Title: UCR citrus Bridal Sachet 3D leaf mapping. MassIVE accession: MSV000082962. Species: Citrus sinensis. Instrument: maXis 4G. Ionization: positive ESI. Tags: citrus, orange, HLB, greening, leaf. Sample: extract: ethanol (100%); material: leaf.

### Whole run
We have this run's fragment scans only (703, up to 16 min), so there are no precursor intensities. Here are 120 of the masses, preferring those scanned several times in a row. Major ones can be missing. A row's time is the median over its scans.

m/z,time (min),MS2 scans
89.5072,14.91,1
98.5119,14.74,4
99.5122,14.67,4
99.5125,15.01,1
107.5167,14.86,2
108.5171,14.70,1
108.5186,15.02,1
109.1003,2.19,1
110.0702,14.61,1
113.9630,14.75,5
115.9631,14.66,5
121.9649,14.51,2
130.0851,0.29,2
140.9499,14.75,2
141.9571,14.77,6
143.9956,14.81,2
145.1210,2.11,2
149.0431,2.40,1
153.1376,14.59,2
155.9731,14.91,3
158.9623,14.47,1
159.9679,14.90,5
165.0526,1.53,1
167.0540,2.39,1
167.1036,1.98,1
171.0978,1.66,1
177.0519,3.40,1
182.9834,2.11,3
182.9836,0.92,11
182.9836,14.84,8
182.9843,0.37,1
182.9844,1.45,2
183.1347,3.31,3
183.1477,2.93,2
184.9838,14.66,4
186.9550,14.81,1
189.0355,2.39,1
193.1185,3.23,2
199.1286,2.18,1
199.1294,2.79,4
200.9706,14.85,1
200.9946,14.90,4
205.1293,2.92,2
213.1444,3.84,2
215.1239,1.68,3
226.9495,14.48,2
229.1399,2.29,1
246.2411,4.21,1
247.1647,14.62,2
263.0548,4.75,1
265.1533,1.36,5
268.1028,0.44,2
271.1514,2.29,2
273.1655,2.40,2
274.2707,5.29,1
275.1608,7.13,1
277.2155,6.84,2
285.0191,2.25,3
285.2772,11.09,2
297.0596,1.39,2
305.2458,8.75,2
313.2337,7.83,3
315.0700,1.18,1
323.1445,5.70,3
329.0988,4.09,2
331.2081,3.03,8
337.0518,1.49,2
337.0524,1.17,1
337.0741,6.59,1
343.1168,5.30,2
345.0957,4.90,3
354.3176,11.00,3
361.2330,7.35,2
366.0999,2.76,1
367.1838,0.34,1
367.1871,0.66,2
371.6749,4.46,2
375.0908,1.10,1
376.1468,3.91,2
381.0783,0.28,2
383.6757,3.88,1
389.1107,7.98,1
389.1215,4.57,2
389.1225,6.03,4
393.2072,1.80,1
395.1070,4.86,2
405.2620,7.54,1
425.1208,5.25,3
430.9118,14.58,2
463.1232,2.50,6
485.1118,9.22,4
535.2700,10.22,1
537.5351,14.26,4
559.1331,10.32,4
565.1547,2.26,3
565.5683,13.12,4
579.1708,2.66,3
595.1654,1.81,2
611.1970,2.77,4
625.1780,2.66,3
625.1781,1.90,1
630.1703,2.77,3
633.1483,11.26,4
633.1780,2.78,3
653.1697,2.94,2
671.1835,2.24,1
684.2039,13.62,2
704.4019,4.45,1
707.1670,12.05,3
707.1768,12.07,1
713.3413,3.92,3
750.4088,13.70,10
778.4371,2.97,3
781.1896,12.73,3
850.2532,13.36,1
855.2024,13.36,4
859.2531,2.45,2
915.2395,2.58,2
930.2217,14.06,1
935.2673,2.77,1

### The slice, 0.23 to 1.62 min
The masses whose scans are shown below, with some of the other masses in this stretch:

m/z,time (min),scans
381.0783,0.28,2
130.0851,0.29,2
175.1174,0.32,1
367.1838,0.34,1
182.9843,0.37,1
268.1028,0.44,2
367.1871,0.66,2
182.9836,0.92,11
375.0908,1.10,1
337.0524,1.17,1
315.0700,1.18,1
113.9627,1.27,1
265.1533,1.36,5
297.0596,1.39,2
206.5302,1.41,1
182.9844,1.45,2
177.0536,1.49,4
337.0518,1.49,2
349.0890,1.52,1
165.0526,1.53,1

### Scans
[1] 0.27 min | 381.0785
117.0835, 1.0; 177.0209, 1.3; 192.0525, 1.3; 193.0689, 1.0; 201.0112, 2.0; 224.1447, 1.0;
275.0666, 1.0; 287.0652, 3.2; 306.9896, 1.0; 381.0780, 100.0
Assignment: Tentative composition C12H22KO11+. Another ion of the same compound would help confirm this.

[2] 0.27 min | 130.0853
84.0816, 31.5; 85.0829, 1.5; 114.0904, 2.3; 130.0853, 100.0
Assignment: Likely formula C6H11NO2 ([M+H]+, ion C6H12NO2+). Class: Carboxylic acids and derivatives. This scan alone may not settle the call.
Possible structures for C6H11NO2 [M+H]+ (probability): Pipecolic acid, O=C(O)C1CCCCN1 (0.14); N-Methyl-L-proline, CN1CCCC1C(=O)O (0.04); cycloleucine, NC1(C(=O)O)CCCC1 (0.04); not listed (0.78)
Annotated peaks: 130.0853 precursor; 84.0816 C5H10N+ (loss of CH2O2)

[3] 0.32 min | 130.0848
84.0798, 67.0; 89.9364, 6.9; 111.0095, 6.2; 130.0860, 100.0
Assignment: Likely formula C6H11NO2 ([M+H]+, ion C6H12NO2+). This scan alone may not settle the call.
Possible structures for C6H11NO2 [M+H]+ (probability): cycloleucine, NC1(C(=O)O)CCCC1 (0.11); not listed (0.89)
Annotated peaks: 130.0860 precursor; 84.0798 C5H10N+ (loss of CH2O2)

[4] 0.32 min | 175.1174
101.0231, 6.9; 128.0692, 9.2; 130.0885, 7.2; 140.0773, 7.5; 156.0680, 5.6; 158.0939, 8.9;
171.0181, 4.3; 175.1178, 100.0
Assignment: Tentative composition C6H15N4O2+. This scan alone may not settle the call.

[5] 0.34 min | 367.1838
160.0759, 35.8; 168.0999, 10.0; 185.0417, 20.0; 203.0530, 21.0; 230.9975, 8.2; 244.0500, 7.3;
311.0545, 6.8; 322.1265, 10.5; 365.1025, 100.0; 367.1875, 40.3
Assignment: Likely formula C18H26N2O6 ([M+H]+, ion C18H27N2O6+). Much of the strong signal is not assigned to this ion.

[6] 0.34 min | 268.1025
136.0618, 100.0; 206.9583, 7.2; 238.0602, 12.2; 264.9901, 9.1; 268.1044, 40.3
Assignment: Tentative composition C10H14N5O4+.
Possible structures for C10H13N5O4 [M+H]+ (probability): 2-(6-aminopurin-9-yl)-5-methoxyoxolane-3,4-diol, COC1OC(n2cnc3c(N)ncnc32)C(O)C1O (0.11); Adenosine, Nc1ncnc2c1ncn2C1OC(CO)C(O)C1O (0.03); not listed (0.86)
Annotated peaks: 268.1044 precursor; 136.0618 C5H6N5+ (loss of C5H8O4)

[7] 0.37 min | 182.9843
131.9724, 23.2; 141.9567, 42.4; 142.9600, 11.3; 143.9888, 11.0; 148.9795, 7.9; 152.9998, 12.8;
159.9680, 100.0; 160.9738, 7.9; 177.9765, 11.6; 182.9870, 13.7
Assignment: Reads as inorganic or metal-containing ion.

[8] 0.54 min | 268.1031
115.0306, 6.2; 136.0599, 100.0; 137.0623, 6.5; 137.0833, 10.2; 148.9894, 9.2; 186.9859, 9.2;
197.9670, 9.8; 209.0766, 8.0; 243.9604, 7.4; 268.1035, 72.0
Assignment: [M+H]+ of C10H13N5O4; a weak lead is Adenosine, Nc1ncnc2c1ncn2C1OC(CO)C(O)C1O or something close to it. This scan alone may not settle the call.
Possible structures for C10H13N5O4 [M+H]+ (probability): Adenosine, Nc1ncnc2c1ncn2C1OC(CO)C(O)C1O (0.30); 4-(6-aminopurin-9-yl)-2-(hydroxymethyl)oxolane-3,4-diol, Nc1ncnc2c1ncn2C1(O)COC(CO)C1O (0.03); not listed (0.67)

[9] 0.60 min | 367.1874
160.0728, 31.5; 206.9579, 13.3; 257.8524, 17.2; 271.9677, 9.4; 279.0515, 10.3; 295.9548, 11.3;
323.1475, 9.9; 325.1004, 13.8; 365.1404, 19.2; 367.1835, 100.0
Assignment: Composition C18H27N2O6+; not identified further. This scan alone may not settle the call.

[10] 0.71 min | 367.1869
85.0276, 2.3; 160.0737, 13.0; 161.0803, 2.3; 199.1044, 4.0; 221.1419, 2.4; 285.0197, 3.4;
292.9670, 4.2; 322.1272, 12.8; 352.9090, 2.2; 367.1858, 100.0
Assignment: Likely formula C18H26N2O6 ([M+H]+, ion C18H27N2O6+). This scan alone may not settle the call.
Possible structures for C18H26N2O6 [M+H]+ (probability): CN(C)CCc1c[nH]c2ccc(OC3OC(CO)C(O)C(O)C3O)cc12 (0.48); CN(C)CCc1c[nH]c2cc(OC3OC(CO)C(O)C(O)C3O)ccc12 (0.17); not listed (0.35)
Annotated peaks: 367.1858 precursor; 322.1272 C16H20NO6+ (loss of C2H7N); 161.0803 C7H13O4+; 160.0737 C10H10NO+; 85.0276 C4H5O2+

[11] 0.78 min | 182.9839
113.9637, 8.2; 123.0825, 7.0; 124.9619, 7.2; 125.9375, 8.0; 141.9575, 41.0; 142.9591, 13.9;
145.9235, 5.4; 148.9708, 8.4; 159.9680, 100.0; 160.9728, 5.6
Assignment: Reads as inorganic or metal-containing ion.

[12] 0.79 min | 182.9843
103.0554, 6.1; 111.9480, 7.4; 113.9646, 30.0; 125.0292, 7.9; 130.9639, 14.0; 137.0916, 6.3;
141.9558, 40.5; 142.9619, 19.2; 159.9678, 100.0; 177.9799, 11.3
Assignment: Reads as inorganic or metal-containing ion.

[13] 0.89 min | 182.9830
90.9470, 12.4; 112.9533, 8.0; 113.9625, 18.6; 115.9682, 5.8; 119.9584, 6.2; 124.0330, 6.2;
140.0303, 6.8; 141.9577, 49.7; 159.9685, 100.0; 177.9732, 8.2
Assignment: Reads as inorganic or metal-containing ion.

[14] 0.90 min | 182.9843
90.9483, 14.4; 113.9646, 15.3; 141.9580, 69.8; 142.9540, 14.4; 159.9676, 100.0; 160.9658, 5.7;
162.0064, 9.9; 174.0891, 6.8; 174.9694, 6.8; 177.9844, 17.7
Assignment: Reads as inorganic or metal-containing ion.

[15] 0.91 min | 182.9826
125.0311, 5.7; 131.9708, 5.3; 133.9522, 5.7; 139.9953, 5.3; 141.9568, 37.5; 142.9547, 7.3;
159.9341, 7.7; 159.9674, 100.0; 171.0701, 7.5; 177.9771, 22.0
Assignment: Reads as inorganic or metal-containing ion.

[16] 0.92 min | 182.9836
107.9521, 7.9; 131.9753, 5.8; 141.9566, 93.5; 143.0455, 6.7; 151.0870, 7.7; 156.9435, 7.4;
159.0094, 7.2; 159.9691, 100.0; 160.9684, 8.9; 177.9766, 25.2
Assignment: Reads as inorganic or metal-containing ion.

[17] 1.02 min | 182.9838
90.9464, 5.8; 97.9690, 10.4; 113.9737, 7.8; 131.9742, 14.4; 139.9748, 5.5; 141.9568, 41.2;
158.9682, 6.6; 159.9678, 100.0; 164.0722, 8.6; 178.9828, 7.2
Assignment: Reads as inorganic or metal-containing ion.

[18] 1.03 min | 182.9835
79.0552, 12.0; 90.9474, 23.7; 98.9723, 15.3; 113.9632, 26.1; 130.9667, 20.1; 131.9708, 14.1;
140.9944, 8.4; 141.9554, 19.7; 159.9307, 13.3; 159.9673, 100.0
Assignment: Reads as inorganic or metal-containing ion. This scan alone may not settle the call.

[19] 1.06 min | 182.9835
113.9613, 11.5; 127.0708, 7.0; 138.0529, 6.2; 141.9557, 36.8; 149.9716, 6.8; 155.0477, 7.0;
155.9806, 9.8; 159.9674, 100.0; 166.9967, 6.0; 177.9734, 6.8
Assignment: Reads as inorganic or metal-containing ion. This scan alone may not settle the call.

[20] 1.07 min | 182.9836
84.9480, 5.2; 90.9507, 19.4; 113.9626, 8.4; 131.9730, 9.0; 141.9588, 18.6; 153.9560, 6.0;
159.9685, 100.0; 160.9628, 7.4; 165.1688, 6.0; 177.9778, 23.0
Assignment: Reads as inorganic or metal-containing ion.

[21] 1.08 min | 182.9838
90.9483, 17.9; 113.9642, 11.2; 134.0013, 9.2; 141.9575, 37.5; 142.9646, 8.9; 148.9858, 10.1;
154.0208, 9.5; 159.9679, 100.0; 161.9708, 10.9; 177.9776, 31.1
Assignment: Reads as inorganic or metal-containing ion.

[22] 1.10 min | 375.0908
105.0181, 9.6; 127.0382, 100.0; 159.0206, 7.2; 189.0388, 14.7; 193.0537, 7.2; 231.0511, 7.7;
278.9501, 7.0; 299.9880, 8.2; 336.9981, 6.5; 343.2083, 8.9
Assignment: Likely formula C15H18O11 ([M+H]+, ion C15H19O11+).
Annotated peaks: 231.0511 C9H11O7+ (loss of C6H8O4); 189.0388 C7H9O6+ (loss of C8H10O5); 127.0382 C6H7O3+; 105.0181 C3H5O4+

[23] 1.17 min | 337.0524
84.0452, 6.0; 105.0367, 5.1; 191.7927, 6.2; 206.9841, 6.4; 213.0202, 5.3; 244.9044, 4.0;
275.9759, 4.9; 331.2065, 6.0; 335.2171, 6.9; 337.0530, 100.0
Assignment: Composition C13H14NaO9+; not identified further. Another ion of the same compound would help confirm this.

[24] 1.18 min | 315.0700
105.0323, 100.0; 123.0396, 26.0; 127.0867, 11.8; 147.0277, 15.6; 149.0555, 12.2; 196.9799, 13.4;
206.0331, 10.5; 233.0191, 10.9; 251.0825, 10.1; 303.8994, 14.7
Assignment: [M+H]+ of C13H14O9; best candidate, uncertain: 2-benzoyloxy-3,4,5-trihydroxyhexanedioic acid, O=C(OC(C(=O)O)C(O)C(O)C(O)C(=O)O)c1ccccc1. This scan alone may not settle the call.
Possible structures for C13H14O9 [M+H]+ (probability): 2-benzoyloxy-3,4,5-trihydroxyhexanedioic acid, O=C(OC(C(=O)O)C(O)C(O)C(O)C(=O)O)c1ccccc1 (0.59); not listed (0.41)
Annotated peaks: 147.0277 C5H7O5+ (loss of C8H8O4); 105.0323 C7H5O+

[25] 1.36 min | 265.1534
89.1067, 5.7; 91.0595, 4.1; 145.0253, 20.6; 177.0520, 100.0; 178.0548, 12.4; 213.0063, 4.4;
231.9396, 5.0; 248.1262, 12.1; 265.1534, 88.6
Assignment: Composition C14H21N2O3+; not identified further. This scan alone may not settle the call. Much of the strong signal is not assigned to this ion.

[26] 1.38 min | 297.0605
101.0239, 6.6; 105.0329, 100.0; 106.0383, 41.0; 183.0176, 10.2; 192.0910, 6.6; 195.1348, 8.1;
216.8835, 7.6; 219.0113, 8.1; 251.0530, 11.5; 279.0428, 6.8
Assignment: Likely formula C13H12O8 ([M+H]+, ion C13H13O8+). This scan alone may not settle the call.
Possible structures for C13H12O8 [M+H]+ (probability): 2-(2-benzoyloxy-2-oxoethyl)-2-hydroxybutanedioic acid, O=C(O)CC(O)(CC(=O)OC(=O)c1ccccc1)C(=O)O (0.08); 2-benzoyloxypropane-1,2,3-tricarboxylic acid, O=C(O)CC(CC(=O)O)(OC(=O)c1ccccc1)C(=O)O (0.05); not listed (0.87)
Annotated peaks: 251.0530 C12H11O6+ (loss of CH2O2); 219.0113 C7H7O8+ (loss of C6H6); 105.0329 C7H5O+ (loss of C6H8O7); 101.0239 C4H5O3+ (loss of C9H8O5)

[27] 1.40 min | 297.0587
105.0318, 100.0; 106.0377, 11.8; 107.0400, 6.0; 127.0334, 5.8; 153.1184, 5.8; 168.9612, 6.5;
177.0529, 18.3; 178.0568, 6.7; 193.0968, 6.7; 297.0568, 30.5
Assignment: Formula candidates: C10H13F3N2O3P+ 0.08.

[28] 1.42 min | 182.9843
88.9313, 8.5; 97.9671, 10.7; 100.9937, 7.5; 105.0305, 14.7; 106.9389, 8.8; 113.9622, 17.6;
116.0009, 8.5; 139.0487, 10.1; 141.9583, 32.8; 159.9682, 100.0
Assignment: Reads as inorganic or metal-containing ion.

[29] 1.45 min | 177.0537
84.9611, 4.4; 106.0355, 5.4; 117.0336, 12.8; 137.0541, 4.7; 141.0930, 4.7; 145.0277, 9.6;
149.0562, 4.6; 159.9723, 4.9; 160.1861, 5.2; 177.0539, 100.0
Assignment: Composition C10H9O3+; not identified further. This scan alone may not settle the call.

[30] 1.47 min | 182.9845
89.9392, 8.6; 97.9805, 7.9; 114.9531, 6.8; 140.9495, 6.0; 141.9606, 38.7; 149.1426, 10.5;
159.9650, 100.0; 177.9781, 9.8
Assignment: Reads as inorganic or metal-containing ion.

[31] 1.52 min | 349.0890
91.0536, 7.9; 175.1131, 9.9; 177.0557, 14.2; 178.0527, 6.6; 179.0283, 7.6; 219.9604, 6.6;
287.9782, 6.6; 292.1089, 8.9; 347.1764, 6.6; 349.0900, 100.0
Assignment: Composition C15H18NaO8+; not identified further. Another ion of the same compound would help confirm this.

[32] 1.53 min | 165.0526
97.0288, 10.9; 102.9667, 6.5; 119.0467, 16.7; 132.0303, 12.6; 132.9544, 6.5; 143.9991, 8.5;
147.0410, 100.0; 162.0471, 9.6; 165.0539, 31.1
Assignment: Precursor loses H2O to 147.0410, CH2O2 to 119.0467. Formula candidates: C7H10NaO3+ 0.08.

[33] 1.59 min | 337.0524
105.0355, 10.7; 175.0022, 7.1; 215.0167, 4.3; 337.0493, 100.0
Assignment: Likely formula C13H14O9 ([M+Na]+, ion C13H14NaO9+). Another ion of the same compound would help confirm this.

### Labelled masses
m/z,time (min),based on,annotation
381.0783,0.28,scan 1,tentatively C12H22KO11+
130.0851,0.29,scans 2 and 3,probably C6H11NO2 [M+H]+
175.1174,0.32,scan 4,tentatively C6H15N4O2+
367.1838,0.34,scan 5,probably C18H26N2O6 [M+H]+ (the spectrum may be mixed)
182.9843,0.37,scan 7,probably an inorganic or metal-containing ion
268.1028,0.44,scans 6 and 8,"tentatively Adenosine or an isomer, C10H13N5O4 [M+H]+"
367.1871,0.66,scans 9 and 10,probably C18H26N2O6 [M+H]+
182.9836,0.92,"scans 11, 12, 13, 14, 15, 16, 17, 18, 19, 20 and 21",probably an inorganic or metal-containing ion
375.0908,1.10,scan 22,probably C15H18O11 [M+H]+
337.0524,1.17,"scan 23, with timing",probably [M+Na]+ of the molecule that gives 315.0700 (C13H14O9)
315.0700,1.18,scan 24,"tentatively 2-benzoyloxy-3,4,5-trihydroxyhexanedioic acid, C13H14O9 [M+H]+"
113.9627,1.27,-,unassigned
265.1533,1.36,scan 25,probably C14H21N2O3+ (the spectrum may be mixed)
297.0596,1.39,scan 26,probably C13H12O8 [M+H]+
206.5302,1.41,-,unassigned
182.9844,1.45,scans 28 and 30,probably an inorganic or metal-containing ion
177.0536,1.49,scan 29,probably C10H9O3+
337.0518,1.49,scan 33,probably C13H14O9 [M+Na]+
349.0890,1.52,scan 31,probably C15H18NaO8+
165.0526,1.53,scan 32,unassigned

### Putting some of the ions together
- At 1.18 min, 2 masses probably come from one molecule, tentatively 2-benzoyloxy-3,4,5-trihydroxyhexanedioic acid (C13H14O9): 315.0700 [M+H]+ and 337.0524 [M+Na]+.